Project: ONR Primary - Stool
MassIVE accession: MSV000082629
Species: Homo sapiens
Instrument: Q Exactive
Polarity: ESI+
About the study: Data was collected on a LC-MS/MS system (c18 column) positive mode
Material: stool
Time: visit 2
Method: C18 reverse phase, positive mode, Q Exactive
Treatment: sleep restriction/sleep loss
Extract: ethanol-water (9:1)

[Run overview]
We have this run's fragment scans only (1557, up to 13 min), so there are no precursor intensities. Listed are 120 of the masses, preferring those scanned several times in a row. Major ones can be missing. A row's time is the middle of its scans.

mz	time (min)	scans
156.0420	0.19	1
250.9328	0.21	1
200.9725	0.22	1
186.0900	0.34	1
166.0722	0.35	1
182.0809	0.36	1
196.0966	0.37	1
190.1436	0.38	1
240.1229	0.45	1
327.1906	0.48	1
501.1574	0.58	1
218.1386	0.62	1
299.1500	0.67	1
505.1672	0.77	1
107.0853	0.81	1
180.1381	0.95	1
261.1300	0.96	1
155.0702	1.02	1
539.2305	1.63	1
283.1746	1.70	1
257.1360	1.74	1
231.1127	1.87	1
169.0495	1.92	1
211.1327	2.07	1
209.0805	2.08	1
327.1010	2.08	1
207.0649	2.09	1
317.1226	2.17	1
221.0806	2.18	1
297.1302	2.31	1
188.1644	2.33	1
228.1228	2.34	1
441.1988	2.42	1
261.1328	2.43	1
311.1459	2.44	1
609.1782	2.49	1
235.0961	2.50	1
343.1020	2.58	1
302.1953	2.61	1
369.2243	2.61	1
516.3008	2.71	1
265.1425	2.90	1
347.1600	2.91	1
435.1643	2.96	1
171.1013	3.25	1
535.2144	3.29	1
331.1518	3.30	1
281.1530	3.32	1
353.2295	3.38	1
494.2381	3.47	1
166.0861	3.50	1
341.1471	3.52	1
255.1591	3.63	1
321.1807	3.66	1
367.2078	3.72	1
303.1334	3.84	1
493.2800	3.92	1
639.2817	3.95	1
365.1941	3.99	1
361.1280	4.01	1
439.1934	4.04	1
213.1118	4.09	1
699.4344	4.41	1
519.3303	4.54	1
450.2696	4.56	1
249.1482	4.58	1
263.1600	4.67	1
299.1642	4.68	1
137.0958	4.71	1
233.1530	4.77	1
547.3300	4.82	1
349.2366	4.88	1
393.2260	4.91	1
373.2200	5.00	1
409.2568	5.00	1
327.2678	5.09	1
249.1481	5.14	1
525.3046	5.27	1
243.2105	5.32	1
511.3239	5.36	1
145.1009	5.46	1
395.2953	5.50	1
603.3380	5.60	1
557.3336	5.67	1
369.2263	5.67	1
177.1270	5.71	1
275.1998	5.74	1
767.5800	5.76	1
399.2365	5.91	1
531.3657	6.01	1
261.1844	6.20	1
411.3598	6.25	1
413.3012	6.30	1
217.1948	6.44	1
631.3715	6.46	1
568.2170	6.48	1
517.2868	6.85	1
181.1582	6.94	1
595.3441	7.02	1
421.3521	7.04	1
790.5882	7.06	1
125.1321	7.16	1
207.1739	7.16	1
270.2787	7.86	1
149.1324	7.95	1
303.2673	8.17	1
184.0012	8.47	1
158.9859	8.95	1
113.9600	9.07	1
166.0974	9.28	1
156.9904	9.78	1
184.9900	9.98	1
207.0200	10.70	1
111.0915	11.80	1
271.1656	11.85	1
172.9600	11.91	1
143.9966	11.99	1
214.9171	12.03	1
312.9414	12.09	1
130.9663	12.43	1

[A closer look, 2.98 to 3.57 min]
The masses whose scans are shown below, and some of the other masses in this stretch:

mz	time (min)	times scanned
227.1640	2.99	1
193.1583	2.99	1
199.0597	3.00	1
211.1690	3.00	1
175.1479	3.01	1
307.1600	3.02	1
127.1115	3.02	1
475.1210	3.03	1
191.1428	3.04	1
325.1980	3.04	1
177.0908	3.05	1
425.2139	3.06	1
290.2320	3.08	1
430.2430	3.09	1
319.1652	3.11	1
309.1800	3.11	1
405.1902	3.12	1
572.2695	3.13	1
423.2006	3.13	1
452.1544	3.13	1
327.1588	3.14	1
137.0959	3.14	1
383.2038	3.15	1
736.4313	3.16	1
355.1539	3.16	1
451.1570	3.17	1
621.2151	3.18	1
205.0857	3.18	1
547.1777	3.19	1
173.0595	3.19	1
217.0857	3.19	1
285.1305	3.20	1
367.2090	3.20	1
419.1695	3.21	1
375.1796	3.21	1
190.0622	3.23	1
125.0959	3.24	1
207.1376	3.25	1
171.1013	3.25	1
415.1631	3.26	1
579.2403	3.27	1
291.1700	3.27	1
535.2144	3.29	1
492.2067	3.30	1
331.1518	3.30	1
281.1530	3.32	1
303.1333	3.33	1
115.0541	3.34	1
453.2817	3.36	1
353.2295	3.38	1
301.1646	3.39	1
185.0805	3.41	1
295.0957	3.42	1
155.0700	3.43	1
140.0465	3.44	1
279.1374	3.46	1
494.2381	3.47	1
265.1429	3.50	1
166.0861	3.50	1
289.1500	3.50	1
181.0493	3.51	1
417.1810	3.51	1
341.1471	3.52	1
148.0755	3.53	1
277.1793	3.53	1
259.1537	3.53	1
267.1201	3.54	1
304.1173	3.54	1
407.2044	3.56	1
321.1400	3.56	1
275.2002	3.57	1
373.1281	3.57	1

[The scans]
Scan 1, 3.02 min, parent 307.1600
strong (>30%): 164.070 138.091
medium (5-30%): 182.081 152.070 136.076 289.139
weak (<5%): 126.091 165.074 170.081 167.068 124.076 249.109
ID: Fragments with one fitting formula: 138.091 C8H12NO+, 136.076 C8H10NO+. Tentative formulas, best first: C11H23N4O6+ 0.14. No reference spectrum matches.

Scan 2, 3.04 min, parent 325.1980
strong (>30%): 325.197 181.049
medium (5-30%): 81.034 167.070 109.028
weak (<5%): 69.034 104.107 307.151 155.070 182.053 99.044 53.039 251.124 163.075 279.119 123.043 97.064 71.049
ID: Fragments with one fitting formula: 109.028 C6H5O2+, 104.107 C5H14NO+, 81.034 C5H5O+, 69.034 C4H5O+. Formula: undetermined. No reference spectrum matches.

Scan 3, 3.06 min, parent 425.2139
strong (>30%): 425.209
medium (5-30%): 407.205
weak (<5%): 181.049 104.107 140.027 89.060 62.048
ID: Precursor loses H2O to 407.205. Fragments with one fitting formula: 104.107 C5H14NO+, 89.060 C4H9O2+. Possible markers: 104.107 (choline), 89.060 (polyethylene glycol unit). Formula: undetermined. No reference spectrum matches.

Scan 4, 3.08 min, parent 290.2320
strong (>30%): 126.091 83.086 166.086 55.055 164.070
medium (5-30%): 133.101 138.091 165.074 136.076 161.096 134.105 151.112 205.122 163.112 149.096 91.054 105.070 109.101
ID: Fragments with one fitting formula: 83.086 C6H11+, 55.055 C4H7+. Formula: undetermined. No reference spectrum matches.

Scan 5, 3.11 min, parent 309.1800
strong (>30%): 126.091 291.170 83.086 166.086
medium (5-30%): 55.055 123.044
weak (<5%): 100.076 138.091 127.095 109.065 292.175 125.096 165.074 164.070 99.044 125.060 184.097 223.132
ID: Precursor loses H2O to 291.170. Best ion formula, uncertain: C16H25N2O4+. The call may need more than this one scan. Confidence 0.63.

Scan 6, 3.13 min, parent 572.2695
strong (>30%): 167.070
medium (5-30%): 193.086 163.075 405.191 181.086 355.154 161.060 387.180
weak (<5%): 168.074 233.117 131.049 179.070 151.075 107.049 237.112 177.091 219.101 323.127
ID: Assigned product ions: 193.086 C11H13O3+, 167.070 C9H11O3+, 163.075 C10H11O2+. [M+NH4]+ of C27H38O12; a weak lead is Ssioriside, COc1cc(CC(CO)C(COC2OCC(O)C(O)C2O)Cc2cc(OC)c(O)c(OC)c2)cc(OC)c1O or something close to it. Confidence 0.69. Class: Lignan glycosides.

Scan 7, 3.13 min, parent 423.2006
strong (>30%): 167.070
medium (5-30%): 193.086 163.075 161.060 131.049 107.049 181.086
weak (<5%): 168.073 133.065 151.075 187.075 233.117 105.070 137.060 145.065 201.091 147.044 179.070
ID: Peaks explained: 193.086 C11H13O3+, 167.070 C9H11O3+, 163.075 C10H11O2+, 161.060 C10H9O2+. [M+H]+ of C22H30O8; best candidate, uncertain: 5,5'-Dimethoxysecoisolariciresinol, COc1cc(CC(CO)C(CO)Cc2cc(OC)c(O)c(OC)c2)cc(OC)c1O. Confidence 0.56. Class: Dibenzylbutane lignans.
Structure candidates for C22H30O8 [M+H]+, most likely first: 5,5'-Dimethoxysecoisolariciresinol, COc1cc(CC(CO)C(CO)Cc2cc(OC)c(O)c(OC)c2)cc(OC)c1O, p=56% | COc1cc(CC(O)C(O)CC(O)CCc2cc(OC)c(O)c(OC)c2)ccc1O, p=4% | none of these, p=40%

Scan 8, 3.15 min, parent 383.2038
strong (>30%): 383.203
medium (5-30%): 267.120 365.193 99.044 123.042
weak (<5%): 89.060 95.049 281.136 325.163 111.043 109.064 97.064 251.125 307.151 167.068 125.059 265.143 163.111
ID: Precursor loses H2O to 365.193. Peaks explained: 365.193 C18H30NaO6+, 267.120 C12H20NaO5+, 123.042 C5H8NaO2+, 99.044 C5H7O2+. Best ion formula, uncertain: C18H32NaO7+. Confidence 0.61.

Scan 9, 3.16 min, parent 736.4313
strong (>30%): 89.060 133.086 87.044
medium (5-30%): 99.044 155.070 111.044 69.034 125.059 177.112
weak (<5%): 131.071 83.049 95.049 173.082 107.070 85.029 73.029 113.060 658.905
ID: Fragments: 133.086 C6H13O3+, 89.060 C4H9O2+, 87.044 C4H7O2+. Ion C32H66NO17+, likely [M+NH4]+ of C32H62O17; structure open. Confidence 0.87.
Structure candidates for C32H62O17 [M+NH4]+, most likely first: OCCOCCOCCOCCOCCOCCOCCOC1COC2C(OCCOCCOCCOCCOCCOCCO)COC12 (in silico), p=12% | none of these, p=88%

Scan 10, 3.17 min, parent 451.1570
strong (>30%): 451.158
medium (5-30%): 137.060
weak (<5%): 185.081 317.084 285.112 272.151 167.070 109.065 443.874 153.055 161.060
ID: Best ion formula, uncertain: C20H28NaO10+. This scan alone may not settle the call. Confidence 0.80.

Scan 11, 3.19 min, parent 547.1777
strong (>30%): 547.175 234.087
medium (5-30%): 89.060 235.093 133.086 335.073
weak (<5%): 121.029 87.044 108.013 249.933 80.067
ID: Fragments with one fitting formula: 133.086 C6H13O3+, 89.060 C4H9O2+, 87.044 C4H7O2+. Possible markers: 133.086 (polyethylene glycol unit), 89.060 (polyethylene glycol unit). Formula: undetermined. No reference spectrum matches.

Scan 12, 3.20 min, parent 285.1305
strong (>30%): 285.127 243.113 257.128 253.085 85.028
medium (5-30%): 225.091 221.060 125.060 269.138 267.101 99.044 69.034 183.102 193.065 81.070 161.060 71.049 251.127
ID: Fragments with one fitting formula: 99.044 C5H7O2+, 85.028 C4H5O2+, 81.070 C6H9+, 71.049 C4H7O+, 69.034 C4H5O+. Formula: undetermined. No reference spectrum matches.

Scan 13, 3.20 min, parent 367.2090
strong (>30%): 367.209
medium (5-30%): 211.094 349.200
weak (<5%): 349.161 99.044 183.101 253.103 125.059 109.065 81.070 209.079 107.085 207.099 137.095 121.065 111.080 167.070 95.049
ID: Precursor loses H2O to 349.200. Ion C18H32NaO6+, likely [M+Na]+ of C18H32O6; structure open. This scan alone may not settle the call. Confidence 0.77.

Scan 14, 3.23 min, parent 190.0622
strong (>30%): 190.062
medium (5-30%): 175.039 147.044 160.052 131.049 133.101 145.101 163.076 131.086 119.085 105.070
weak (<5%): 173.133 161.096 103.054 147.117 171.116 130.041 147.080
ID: Reads as calcium adduct ion (CaC5H14N2O3+). Confidence 0.51.

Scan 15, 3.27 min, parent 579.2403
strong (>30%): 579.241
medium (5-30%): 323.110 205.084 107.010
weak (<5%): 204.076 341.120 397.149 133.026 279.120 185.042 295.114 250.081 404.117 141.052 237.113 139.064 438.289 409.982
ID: Assigned ions: 323.110 C14H20NaO7+, 205.084 C10H14NaO3+. Ion C27H40NaO12+, likely [M+Na]+ of C27H40O12; structure open. Confidence 0.88.

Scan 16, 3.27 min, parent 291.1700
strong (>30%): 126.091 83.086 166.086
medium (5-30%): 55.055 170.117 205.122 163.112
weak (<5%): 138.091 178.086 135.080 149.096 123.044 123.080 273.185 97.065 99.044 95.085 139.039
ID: Best ion formula, uncertain: C16H23N2O3+. The call may need more than this one scan. Confidence 0.66.

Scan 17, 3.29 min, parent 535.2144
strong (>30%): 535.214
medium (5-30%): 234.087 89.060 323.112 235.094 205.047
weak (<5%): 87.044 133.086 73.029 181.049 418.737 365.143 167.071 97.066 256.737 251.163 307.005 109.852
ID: Fragments: 323.112 C16H19O7+, 235.094 C11H16NaO4+, 205.047 C9H10NaO4+, 133.086 C6H13O3+, 89.060 C4H9O2+, 87.044 C4H7O2+. Best ion formula, uncertain: C25H36NaO11+. Confidence 0.79.

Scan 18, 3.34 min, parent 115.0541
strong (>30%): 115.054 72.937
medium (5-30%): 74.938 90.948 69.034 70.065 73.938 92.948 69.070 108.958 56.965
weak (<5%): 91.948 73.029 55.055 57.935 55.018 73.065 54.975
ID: Formula: undetermined. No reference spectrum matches.

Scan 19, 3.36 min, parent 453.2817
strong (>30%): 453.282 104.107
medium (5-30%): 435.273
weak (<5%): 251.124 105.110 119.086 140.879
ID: Precursor loses H2O to 435.273. Fragments with one fitting formula: 104.107 C5H14NO+. Possible markers: 104.107 (choline). Formula: undetermined. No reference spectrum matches.

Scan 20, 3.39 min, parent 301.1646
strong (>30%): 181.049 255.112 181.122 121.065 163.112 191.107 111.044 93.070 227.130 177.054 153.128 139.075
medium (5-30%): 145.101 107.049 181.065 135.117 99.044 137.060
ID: Best ion formula, uncertain: C15H25O6+. This scan alone may not settle the call. Confidence 0.80.

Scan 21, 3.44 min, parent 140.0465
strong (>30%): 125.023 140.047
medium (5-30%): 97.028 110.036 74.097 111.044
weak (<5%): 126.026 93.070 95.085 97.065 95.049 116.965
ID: Precursor loses CH2O to 110.036. Fragments with one fitting formula: 125.023 C6H5O3+, 111.044 C6H7O2+, 97.028 C5H5O2+. Tentative formulas, best first: C3H11NO3P+ 0.10. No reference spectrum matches.

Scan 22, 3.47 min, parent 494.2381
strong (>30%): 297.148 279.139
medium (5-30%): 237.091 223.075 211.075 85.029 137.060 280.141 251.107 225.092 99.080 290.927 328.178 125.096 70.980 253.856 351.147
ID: Fragments: 297.148 C19H21O3+, 237.091 C16H13O2+, 223.075 C15H11O2+, 211.075 C14H11O2+, 137.060 C8H9O2+, 85.029 C4H5O2+. [M+NH4]+ of C25H32O9; a weak lead is OCC1OC(OC2CCc3ccc(O)c(c3)-c3cc(ccc3O)CCC(O)C2)C(O)C(O)C1O or something close to it. Confidence 0.51.
Structure candidates for C25H32O9 [M+NH4]+, most likely first: OCC1OC(OC2CCc3ccc(O)c(c3)-c3cc(ccc3O)CCC(O)C2)C(O)C(O)C1O, p=26% | none of these, p=74%

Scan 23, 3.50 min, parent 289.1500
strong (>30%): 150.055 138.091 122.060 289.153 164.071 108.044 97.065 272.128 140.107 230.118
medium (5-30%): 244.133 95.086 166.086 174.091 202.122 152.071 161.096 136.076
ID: Fragments with one fitting formula: 152.071 C8H10NO2+, 122.060 C7H8NO+, 108.044 C6H6NO+. Formula: undetermined. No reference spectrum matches.

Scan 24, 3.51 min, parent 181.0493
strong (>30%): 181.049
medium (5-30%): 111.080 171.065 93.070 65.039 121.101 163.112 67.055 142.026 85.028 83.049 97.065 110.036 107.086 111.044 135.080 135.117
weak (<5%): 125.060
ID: Fragments with one fitting formula: 93.070 C7H9+, 85.028 C4H5O2+, 83.049 C5H7O+, 67.055 C5H7+, 65.039 C5H5+. Formula: undetermined. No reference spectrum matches.

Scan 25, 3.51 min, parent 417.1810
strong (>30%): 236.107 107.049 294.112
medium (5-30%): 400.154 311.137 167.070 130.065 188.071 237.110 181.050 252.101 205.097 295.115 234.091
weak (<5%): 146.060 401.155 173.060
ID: Precursor loses NH3 to 400.154. Fragment formulas: 294.112 C18H16NO3+, 236.107 C16H14NO+, 107.049 C7H7O+. Ion C25H25N2O4+, likely [M+H]+ of C25H24N2O4; structure open. Confidence 0.82.

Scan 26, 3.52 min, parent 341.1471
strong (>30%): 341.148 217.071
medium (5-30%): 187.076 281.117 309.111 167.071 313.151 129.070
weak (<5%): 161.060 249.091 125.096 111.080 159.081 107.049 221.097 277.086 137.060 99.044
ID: Best ion formula, uncertain: C17H22N2NaO4+. This scan alone may not settle the call. Confidence 0.80.

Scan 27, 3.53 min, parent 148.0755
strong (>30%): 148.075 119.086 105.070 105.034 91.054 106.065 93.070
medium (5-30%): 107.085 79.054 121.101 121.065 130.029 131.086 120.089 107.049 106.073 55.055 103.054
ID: Precursor loses HCN to 121.065, C2H2O to 106.065, HNCO to 105.070. Assigned ions: 106.065 C7H8N+, 105.070 C8H9+, 105.034 C7H5O+, 93.070 C7H9+, 91.054 C7H7+, 79.054 C6H7+. Composition C9H10NO+; not identified further. Confidence 1.00.
Structure candidates, most likely first: 3-amino-3-phenylpropionic acid, NC(CC(=O)O)c1ccccc1 as [M+H-H2O]+, p=11% | 3-hydroxy-3-phenylpropionitrile, N#CCC(O)c1ccccc1 as [M+H]+, p=4% | none of these, p=85%

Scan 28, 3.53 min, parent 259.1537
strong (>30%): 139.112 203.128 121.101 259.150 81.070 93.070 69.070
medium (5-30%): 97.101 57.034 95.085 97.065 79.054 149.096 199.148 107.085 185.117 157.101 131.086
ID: Precursor loses C6H10O5 to 97.101. Tentative formulas, best first: C13H23O5+ 0.88. If right, neutral C13H22O5, [M+H]+. Assuming C13H23O5+: assigned ions: 203.128 C10H19O4+, 139.112 C9H15O+, 121.101 C9H13+, 81.070 C6H9+. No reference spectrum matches.

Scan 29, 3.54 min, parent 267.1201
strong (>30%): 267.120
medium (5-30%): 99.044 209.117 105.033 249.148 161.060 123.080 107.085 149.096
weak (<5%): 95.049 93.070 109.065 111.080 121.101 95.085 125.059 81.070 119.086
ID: Best ion formula, uncertain: C12H20NaO5+. Confidence 0.56.

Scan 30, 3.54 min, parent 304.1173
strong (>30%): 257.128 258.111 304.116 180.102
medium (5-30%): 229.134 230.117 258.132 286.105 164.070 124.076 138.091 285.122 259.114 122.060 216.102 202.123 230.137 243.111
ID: Precursor loses CH2O2 to 258.111, C2H2O3 to 230.117. Fragments with one fitting formula: 138.091 C8H12NO+, 124.076 C7H10NO+, 122.060 C7H8NO+. Formula: undetermined. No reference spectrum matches.

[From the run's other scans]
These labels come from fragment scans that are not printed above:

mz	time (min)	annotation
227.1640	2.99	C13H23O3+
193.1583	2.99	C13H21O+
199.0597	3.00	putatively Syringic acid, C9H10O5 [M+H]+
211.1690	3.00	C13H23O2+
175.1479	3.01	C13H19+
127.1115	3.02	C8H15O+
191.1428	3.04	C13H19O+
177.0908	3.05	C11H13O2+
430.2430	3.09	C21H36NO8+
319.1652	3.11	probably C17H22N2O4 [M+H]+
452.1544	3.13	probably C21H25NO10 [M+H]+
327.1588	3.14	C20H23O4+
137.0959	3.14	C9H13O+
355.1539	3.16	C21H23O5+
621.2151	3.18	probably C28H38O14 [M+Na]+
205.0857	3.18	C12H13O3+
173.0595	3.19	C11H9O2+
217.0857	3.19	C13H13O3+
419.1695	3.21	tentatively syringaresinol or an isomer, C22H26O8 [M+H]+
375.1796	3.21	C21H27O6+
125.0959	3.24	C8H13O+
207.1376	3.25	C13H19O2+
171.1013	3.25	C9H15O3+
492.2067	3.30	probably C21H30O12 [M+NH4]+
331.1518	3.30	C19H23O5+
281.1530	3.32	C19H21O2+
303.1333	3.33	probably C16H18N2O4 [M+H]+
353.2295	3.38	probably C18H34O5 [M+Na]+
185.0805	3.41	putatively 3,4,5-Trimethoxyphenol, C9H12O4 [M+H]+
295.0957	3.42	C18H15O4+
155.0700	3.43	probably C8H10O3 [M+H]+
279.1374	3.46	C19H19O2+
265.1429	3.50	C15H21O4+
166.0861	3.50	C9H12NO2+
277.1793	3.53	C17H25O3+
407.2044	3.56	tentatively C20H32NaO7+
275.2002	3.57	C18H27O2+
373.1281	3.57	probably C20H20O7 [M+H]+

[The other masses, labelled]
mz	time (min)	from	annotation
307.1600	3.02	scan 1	no label
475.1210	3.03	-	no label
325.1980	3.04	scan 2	no label
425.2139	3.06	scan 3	no label
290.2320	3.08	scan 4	no label
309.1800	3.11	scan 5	tentatively C16H25N2O4+
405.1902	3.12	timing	probably [M+H-H2O]+ of the molecule that gives 423.2006 (tentatively 5,5'-Dimethoxysecoisolariciresinol)
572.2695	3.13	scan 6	tentatively Ssioriside or an isomer, C27H38O12 [M+NH4]+
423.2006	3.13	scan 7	tentatively 5,5'-Dimethoxysecoisolariciresinol, C22H30O8 [M+H]+
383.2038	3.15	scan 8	tentatively C18H32NaO7+
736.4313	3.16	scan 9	probably C32H62O17 [M+NH4]+, in a PEG-type series, so probably a contaminant
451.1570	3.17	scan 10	tentatively C20H28NaO10+
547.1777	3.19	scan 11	no label
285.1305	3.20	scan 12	no label
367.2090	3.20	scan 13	probably C18H32O6 [M+Na]+
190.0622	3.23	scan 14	probably a calcium adduct ion
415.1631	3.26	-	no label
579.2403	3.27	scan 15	probably C27H40O12 [M+Na]+
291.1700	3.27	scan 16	tentatively C16H23N2O3+
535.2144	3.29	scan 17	tentatively C25H36NaO11+
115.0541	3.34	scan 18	no label
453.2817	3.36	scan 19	no label
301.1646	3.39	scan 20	tentatively C15H25O6+
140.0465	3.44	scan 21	no label
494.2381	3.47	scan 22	tentatively OCC1OC(OC2CCc3ccc(O)c(c3)-c3cc(ccc3O)CCC(O)C2)C(O)C(O)C1O or an isomer, C25H32O9 [M+NH4]+
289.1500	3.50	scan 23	no label
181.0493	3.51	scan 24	no label
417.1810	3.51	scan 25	probably C25H24N2O4 [M+H]+
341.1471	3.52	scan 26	tentatively C17H22N2NaO4+
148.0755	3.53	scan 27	C9H10NO+
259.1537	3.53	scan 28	no label
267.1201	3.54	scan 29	tentatively C12H20NaO5+
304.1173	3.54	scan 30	no label
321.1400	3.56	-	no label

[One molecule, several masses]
- At 3.13 min, 2 masses probably come from one molecule, tentatively 5,5'-Dimethoxysecoisolariciresinol (C22H30O8): 423.2006 [M+H]+ and 405.1902 [M+H-H2O]+.